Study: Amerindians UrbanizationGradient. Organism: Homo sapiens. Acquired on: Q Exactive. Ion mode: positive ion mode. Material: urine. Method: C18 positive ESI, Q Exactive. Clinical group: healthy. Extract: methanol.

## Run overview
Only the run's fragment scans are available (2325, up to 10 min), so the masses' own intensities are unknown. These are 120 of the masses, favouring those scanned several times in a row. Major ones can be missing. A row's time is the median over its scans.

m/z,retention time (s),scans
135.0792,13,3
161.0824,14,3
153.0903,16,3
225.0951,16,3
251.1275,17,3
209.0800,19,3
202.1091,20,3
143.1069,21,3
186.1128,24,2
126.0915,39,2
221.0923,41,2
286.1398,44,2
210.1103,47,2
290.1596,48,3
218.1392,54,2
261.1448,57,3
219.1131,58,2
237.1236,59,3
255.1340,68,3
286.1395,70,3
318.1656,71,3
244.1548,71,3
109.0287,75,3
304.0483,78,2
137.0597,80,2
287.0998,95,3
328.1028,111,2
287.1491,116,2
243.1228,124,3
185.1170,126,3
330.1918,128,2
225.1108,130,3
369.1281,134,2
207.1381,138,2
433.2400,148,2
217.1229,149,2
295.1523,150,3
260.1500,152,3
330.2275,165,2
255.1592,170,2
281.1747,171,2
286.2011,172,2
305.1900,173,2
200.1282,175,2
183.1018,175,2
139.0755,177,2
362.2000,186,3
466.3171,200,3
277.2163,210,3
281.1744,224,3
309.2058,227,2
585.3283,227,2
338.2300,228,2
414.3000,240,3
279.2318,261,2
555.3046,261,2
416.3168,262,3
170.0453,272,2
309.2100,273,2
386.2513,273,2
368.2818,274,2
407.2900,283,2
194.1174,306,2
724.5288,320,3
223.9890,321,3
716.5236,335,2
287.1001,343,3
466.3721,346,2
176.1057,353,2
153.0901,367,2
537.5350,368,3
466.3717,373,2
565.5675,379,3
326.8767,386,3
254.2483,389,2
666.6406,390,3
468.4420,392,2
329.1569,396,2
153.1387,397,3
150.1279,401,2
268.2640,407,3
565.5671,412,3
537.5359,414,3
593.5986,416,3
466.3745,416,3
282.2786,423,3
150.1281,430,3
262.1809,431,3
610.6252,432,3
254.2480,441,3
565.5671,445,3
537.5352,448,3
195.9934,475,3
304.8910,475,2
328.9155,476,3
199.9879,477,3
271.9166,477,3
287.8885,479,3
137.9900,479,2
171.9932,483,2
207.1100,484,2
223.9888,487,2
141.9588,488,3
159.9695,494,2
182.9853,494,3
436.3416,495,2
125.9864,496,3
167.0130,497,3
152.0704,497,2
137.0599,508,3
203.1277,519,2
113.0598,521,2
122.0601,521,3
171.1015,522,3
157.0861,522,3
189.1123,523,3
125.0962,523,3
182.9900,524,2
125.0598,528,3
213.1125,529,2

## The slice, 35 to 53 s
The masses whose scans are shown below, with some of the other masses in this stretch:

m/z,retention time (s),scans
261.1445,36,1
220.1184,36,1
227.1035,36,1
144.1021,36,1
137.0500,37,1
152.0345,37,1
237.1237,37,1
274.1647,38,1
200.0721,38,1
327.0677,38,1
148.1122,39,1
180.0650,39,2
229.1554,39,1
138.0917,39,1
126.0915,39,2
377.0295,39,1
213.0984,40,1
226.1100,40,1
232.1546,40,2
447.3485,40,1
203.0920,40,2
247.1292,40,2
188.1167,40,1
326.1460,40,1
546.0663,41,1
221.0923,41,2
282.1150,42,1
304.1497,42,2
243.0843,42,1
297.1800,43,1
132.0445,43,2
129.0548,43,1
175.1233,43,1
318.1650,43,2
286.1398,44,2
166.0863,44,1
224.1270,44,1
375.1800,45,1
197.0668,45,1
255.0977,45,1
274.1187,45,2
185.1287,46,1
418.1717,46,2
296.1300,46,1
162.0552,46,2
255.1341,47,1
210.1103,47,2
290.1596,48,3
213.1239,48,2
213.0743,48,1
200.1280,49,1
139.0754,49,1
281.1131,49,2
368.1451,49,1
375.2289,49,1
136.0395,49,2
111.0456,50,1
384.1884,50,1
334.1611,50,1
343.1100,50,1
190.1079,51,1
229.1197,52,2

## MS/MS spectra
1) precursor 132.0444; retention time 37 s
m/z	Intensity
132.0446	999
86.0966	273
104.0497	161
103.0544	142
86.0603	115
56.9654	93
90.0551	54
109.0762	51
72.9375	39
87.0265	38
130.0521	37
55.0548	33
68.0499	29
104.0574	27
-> Ion formula probably C8H6NO+. Possibly formed in the source.

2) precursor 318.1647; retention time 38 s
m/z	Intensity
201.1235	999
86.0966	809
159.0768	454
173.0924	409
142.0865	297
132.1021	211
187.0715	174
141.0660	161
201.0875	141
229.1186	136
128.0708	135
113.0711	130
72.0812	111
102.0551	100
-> Ion C13H24N3O6+, likely [M+H]+ of C13H23N3O6; structure open. A better scan would help confirm this.
Peaks: 229.1186: C10H17N2O4+; 201.1235: C9H17N2O3+; 201.0875: C8H13N2O4+; 187.0715: C7H11N2O4+; 173.0924: C7H13N2O3+; 159.0768: C6H11N2O3+; 142.0865: C7H12NO2+; 141.0660: C6H9N2O2+; 132.1021: C6H14NO2+; 128.0708: C6H10NO2+; 113.0711: C5H9N2O+; 102.0551: C4H8NO2+; 86.0966: C5H12N+; 72.0812: C4H10N+

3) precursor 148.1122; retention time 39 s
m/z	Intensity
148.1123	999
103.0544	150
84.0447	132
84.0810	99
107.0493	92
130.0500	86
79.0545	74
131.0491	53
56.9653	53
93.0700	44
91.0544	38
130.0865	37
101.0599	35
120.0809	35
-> The ion is C10H14N+. A better scan would help confirm this.

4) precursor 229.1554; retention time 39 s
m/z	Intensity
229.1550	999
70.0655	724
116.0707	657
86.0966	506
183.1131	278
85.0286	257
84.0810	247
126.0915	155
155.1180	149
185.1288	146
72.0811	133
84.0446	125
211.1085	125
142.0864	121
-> Ion C11H21N2O3+, likely [M+H]+ of C11H20N2O3; structure open.
Peaks: 229.1550: C11H21N2O3+ precursor; 185.1288: C9H17N2O2+; 183.1131: C9H15N2O2+; 155.1180: C8H15N2O+; 142.0864: C7H12NO2+; 126.0915: C7H12NO+; 116.0707: C5H10NO2+; 86.0966: C5H12N+; 85.0286: C4H5O2+; 84.0810: C5H10N+; 84.0446: C4H6NO+; 72.0811: C4H10N+; 70.0655: C4H8N+

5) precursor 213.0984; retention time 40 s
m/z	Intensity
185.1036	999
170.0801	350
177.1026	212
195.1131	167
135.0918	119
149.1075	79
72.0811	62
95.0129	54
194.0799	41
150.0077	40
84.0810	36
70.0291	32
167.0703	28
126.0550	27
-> Ion formula probably C8H13N4O3+. Another ion of the same compound would help confirm this.
Peaks: 185.1036: C7H13N4O2+; 170.0801: C6H10N4O2+•; 95.0129: C5H3O2+; 72.0811: C4H10N+

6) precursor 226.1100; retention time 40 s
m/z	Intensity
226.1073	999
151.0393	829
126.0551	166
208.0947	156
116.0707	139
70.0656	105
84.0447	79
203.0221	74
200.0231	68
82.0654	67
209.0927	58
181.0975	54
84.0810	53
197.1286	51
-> Small ions: 84.0810 C5H10N+, 82.0654 C5H8N+, 70.0656 C4H8N+. No formula scored well. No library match.

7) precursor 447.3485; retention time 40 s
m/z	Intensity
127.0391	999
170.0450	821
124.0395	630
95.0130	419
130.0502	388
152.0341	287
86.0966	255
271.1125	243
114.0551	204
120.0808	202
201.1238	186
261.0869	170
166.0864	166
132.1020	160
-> Small ions: 130.0502 C5H8NO3+, 120.0808 C8H10N+, 114.0551 C5H8NO2+, 95.0130 C5H3O2+, 86.0966 C5H12N+. Possible markers: 120.0808 (phenylalanine immonium), 86.0966 (leucine or isoleucine immonium). No formula scored well. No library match.

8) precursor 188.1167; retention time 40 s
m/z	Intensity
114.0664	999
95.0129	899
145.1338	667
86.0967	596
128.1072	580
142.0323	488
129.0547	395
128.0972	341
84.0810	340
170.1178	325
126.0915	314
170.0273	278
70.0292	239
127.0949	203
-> Small ions: 86.0967 C5H12N+, 84.0810 C5H10N+. Possible markers: 86.0967 (leucine or isoleucine immonium), 84.0810 (lysine or pipecolate immonium). No formula scored well. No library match.

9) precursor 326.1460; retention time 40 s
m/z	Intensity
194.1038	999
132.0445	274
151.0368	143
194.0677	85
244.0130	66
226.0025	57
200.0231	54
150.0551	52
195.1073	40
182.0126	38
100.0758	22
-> Neutral losses: C5H8O4 to 194.1038. No formula scored well. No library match.

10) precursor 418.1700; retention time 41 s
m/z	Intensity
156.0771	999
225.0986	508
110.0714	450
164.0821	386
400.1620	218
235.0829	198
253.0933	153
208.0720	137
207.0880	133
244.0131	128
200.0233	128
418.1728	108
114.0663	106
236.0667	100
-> [M+H]+ of C19H23N5O6; a weak lead is NC(CC(=O)O)C(=O)NC(Cc1cnc[nH]1)C(=O)NC(Cc1ccccc1)C(=O)O or something close to it.
Peaks: 418.1728: C19H24N5O6+ precursor; 400.1620: C19H22N5O5+; 253.0933: C10H13N4O4+; 236.0667: C10H10N3O4+; 235.0829: C10H11N4O3+; 225.0986: C9H13N4O3+; 208.0720: C9H10N3O3+; 207.0880: C9H11N4O2+; 164.0821: C8H10N3O+; 156.0771: C6H10N3O2+; 114.0663: C4H8N3O+; 110.0714: C5H8N3+
Ranked candidates for C19H23N5O6 [M+H]+: NC(CC(=O)O)C(=O)NC(Cc1cnc[nH]1)C(=O)NC(Cc1ccccc1)C(=O)O: 0.26; not listed: 0.74

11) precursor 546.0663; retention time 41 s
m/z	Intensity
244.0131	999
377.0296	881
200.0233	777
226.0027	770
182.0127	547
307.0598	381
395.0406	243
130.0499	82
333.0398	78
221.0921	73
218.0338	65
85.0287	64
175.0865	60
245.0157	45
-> Small ions: 130.0499 C5H8NO3+, 85.0287 C4H5O2+. No formula scored well. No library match.

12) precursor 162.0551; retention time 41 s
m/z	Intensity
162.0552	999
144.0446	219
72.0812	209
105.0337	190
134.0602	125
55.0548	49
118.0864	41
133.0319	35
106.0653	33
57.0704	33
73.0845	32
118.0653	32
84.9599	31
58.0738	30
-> The ion is C9H8NO2+.
Peaks: 162.0552: C9H8NO2+ precursor; 144.0446: C9H6NO+; 134.0602: C8H8NO+; 118.0653: C8H8N+; 106.0653: C7H8N+; 105.0337: C7H5O+

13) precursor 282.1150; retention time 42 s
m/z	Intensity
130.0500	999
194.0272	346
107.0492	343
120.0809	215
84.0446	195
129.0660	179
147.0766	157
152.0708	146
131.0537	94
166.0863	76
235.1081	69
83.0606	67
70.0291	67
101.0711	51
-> Small ions: 130.0500 C5H8NO3+, 120.0809 C8H10N+, 84.0446 C4H6NO+, 70.0291 C3H4NO+. Possible markers: 120.0809 (phenylalanine immonium), 84.0446 (glutamate or glutamine fragment). Formula candidates: C14H20NO3S+, score 0.13. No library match.

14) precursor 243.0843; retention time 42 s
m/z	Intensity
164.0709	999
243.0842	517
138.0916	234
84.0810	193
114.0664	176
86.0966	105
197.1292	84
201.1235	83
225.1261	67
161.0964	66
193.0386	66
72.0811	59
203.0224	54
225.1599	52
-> Small ions: 84.0810 C5H10N+, 72.0811 C4H10N+. Possible markers: 84.0810 (lysine or pipecolate immonium). No formula scored well. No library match.

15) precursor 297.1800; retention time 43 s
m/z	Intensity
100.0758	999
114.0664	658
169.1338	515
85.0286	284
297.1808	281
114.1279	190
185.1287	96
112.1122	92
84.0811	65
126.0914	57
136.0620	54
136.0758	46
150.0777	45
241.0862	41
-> Ion formula probably C15H25N2O4+.
Peaks: 297.1808: C15H25N2O4+ precursor; 185.1287: C9H17N2O2+; 169.1338: C9H17N2O+; 136.0758: C8H10NO+; 126.0914: C7H12NO+; 114.1279: C7H16N+; 112.1122: C7H14N+; 100.0758: C5H10NO+; 85.0286: C4H5O2+; 84.0811: C5H10N+

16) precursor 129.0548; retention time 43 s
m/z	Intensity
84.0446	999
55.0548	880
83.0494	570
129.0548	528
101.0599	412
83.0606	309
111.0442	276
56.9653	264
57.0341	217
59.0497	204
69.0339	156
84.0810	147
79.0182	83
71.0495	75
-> Neutral losses: H2O to 111.0442, CO to 101.0599, CH2O2 to 83.0494, C2H2O3 to 55.0548. Small ions: 84.0446 C4H6NO+, 83.0606 C4H7N2+, 83.0494 C5H7O+, 71.0495 C4H7O+, 69.0339 C4H5O+, 59.0497 C3H7O+, 57.0341 C3H5O+, 55.0548 C4H7+. Possible markers: 84.0446 (glutamate or glutamine fragment). No formula scored well. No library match.

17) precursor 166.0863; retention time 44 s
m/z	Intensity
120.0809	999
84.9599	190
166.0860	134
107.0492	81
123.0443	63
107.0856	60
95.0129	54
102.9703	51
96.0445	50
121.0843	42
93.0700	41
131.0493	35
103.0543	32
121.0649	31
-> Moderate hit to Phenylalanine, NC(Cc1ccccc1)C(=O)O; C9H11NO2 as [M+H]+. The formula is firmer than the structure. Belongs to Organic acids and derivatives > Carboxylic acids and derivatives.
Peaks: 166.0860: C9H12NO2+ precursor; 131.0493: C9H7O+; 120.0809: C8H10N+; 107.0492: C7H7O+; 103.0543: C8H7+; 93.0700: C7H9+

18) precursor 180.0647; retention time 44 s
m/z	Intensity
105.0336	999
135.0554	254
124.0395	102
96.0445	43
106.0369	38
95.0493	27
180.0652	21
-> C9H9NO3, seen as [M+H]+; assigned to Hippuric acid, O=C(O)CNC(=O)c1ccccc1.
Peaks: 180.0652: C9H10NO3+ precursor; 124.0395: C6H6NO2+; 105.0336: C7H5O+ benzoyl; 96.0445: C5H6NO+
Ranked candidates for C9H9NO3 [M+H]+: Hippuric acid, O=C(O)CNC(=O)c1ccccc1: 0.91; not listed: 0.09

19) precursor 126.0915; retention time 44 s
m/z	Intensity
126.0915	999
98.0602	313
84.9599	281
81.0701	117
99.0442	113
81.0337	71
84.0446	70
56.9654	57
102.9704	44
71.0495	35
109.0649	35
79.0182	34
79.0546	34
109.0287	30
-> The ion is C7H12NO+. Possibly formed in the source.
Peaks: 126.0915: C7H12NO+ precursor; 109.0649: C7H9O+; 98.0602: C5H8NO+; 84.0446: C4H6NO+; 81.0701: C6H9+; 81.0337: C5H5O+; 79.0546: C6H7+; 71.0495: C4H7O+

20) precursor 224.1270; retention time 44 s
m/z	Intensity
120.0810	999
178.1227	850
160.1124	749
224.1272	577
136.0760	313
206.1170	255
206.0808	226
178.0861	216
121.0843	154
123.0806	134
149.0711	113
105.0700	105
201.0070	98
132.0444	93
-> The ion is C12H18NO3+. Likely class: Carboxylic acids and derivatives.
Peaks: 224.1272: C12H18NO3+ precursor; 206.1170: C12H16NO2+; 178.1227: C11H16NO+; 178.0861: C10H12NO2+; 160.1124: C11H14N+; 136.0760: C8H10NO+; 123.0806: C8H11O+; 120.0810: C8H10N+; 105.0700: C8H9+

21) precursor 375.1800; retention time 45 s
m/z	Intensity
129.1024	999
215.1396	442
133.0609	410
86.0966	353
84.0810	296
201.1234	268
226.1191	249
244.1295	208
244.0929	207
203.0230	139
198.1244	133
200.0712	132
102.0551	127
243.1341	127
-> Small ions: 102.0551 C4H8NO2+, 86.0966 C5H12N+, 84.0810 C5H10N+. Possible markers: 86.0966 (leucine or isoleucine immonium), 84.0810 (lysine or pipecolate immonium). No formula scored well. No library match.

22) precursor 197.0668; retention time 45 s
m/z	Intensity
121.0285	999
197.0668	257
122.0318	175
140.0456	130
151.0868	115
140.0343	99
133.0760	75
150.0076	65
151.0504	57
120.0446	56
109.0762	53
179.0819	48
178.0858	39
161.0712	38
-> Ion C7H9N4O3+, likely [M+H]+ of C7H8N4O3; structure open.

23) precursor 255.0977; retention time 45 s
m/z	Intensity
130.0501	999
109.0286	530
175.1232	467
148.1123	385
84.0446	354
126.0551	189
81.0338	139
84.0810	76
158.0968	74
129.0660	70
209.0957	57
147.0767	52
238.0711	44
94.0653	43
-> The ion is C11H15N2O5+. Likely class: Carboxylic acids and derivatives.
Peaks: 238.0711: C11H12NO5+; 148.1123: C10H14N+; 147.0767: C5H11N2O3+; 130.0501: C5H8NO3+; 129.0660: C5H9N2O2+; 126.0551: C6H8NO2+; 109.0286: C6H5O2+; 94.0653: C6H8N+; 84.0810: C5H10N+; 84.0446: C4H6NO+; 81.0338: C5H5O+

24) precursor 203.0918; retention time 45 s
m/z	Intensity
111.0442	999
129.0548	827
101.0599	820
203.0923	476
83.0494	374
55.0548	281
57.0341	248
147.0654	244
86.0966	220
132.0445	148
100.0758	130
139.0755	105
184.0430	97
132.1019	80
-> C9H15O5+ fits the precursor's mass; [M+H]+ of C9H14O5. Structure not assigned.
Peaks: 203.0923: C9H15O5+ precursor; 147.0654: C6H11O4+; 139.0755: C8H11O2+; 129.0548: C6H9O3+; 111.0442: C6H7O2+; 101.0599: C5H9O2+; 83.0494: C5H7O+; 57.0341: C3H5O+; 55.0548: C4H7+

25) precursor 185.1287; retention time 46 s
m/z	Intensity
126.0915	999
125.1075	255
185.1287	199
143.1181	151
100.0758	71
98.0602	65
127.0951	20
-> The ion is C9H17N2O2+. Likely class: Pyrrolidines.
Peaks: 185.1287: C9H17N2O2+ precursor; 143.1181: C7H15N2O+; 126.0915: C7H12NO+; 125.1075: C7H13N2+; 100.0758: C5H10NO+; 98.0602: C5H8NO+

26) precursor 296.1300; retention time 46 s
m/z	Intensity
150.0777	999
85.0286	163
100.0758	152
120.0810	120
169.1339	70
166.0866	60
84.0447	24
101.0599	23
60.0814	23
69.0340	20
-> Small ions: 120.0810 C8H10N+, 85.0286 C4H5O2+. Possible markers: 85.0286 (the acylcarnitine marker). No formula scored well. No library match.

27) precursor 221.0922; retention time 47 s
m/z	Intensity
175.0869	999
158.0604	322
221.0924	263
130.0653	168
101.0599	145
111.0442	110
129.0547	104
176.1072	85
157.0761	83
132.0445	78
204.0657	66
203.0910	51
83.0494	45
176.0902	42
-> [M+H]+ of C11H12N2O3; best candidate, uncertain: Oxindolylalanine, NC(CC1C(=O)Nc2ccccc21)C(=O)O.
Peaks: 221.0924: C11H13N2O3+ precursor; 204.0657: C11H10NO3+; 175.0869: C10H11N2O+; 158.0604: C10H8NO+; 157.0761: C10H9N2+; 132.0445: C8H6NO+; 130.0653: C9H8N+; 129.0547: C6H9O3+; 111.0442: C6H7O2+; 101.0599: C5H9O2+; 83.0494: C5H7O+
Ranked candidates for C11H12N2O3 [M+H]+: Oxindolylalanine, NC(CC1C(=O)Nc2ccccc21)C(=O)O: 0.60; O=C(O)C1CC2c3ccccc3NOC2N1: 0.04; 2-(3-amino-2-oxo-3,4-dihydro-1H-quinolin-4-yl)acetic acid, NC1C(=O)Nc2ccccc2C1CC(=O)O: 0.04; O=C(O)C1CC2(O)c3ccccc3NC2N1: 0.03; not listed: 0.29

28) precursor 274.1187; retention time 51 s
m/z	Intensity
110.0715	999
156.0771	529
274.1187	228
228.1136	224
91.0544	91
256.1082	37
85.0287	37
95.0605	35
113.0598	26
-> C14H15N3O3, [M+H]+, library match (level 2). SMILES c1ccc(CC(=O)NC(Cc2cnc[nH]2)C(=O)O)cc1.
Peaks: 274.1187: C14H16N3O3+ precursor; 256.1082: C14H14N3O2+; 228.1136: C13H14N3O+; 156.0771: C6H10N3O2+ (*NC(Cc1cnc[nH]1)C(=O)O); 110.0715: C5H8N3+ histidine immonium; 95.0605: C5H7N2+; 91.0544: C7H7+ benzyl/tropylium

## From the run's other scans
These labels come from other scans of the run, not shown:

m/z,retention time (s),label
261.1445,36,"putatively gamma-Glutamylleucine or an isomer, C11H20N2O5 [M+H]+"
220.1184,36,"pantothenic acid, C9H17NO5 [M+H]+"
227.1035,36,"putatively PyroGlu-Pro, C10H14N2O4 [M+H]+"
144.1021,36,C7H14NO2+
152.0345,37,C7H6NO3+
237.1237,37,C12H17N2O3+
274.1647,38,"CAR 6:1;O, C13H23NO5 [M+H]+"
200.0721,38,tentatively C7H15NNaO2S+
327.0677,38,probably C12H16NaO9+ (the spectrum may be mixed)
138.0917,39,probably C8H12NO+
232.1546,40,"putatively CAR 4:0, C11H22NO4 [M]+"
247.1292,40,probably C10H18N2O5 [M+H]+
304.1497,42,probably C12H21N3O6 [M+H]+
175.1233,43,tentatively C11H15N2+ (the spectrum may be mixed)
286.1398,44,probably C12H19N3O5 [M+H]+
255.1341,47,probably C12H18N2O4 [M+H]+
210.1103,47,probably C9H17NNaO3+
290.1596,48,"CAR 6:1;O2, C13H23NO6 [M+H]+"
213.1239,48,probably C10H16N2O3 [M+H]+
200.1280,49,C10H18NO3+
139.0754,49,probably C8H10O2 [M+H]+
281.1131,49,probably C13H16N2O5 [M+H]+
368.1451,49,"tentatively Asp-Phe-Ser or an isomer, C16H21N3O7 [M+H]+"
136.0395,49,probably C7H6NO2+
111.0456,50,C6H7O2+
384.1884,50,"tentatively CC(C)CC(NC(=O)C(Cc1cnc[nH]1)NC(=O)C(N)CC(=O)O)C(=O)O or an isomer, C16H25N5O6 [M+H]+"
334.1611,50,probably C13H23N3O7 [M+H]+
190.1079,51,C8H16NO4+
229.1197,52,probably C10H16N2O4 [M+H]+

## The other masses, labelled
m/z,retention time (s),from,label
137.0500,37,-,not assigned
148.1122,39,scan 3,probably C10H14N+
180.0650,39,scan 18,"Hippuric acid, C9H9NO3 [M+H]+"
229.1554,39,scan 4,probably C11H20N2O3 [M+H]+
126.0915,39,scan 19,C7H12NO+
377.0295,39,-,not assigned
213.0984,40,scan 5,tentatively C8H13N4O3+
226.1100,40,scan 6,not assigned
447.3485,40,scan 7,not assigned
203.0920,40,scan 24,probably C9H14O5 [M+H]+
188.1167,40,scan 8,not assigned
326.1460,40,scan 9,not assigned
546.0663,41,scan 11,not assigned
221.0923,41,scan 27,"tentatively Oxindolylalanine, C11H12N2O3 [M+H]+"
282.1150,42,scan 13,not assigned
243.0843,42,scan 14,not assigned
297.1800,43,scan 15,tentatively C15H25N2O4+
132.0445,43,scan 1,tentatively C8H6NO+
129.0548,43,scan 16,not assigned
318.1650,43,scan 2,probably C13H23N3O6 [M+H]+
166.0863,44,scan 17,"tentatively Phenylalanine or an isomer, C9H11NO2 [M+H]+"
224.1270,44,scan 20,C12H18NO3+
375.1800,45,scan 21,not assigned
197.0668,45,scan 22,probably C7H8N4O3 [M+H]+
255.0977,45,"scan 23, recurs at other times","C11H15N2O5+ (perhaps background, or a peak's tail)"
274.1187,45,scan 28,"putatively O=C(Cc1ccccc1)NC(Cc1cnc[nH]1)C(=O)O, C14H15N3O3 [M+H]+"
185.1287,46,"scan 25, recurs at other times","C9H17N2O2+ (perhaps background, or a peak's tail)"
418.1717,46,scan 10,"tentatively NC(CC(=O)O)C(=O)NC(Cc1cnc[nH]1)C(=O)NC(Cc1ccccc1)C(=O)O or an isomer, C19H23N5O6 [M+H]+"
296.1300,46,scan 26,not assigned
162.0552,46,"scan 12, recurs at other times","C9H8NO2+ (perhaps background, or a peak's tail)"
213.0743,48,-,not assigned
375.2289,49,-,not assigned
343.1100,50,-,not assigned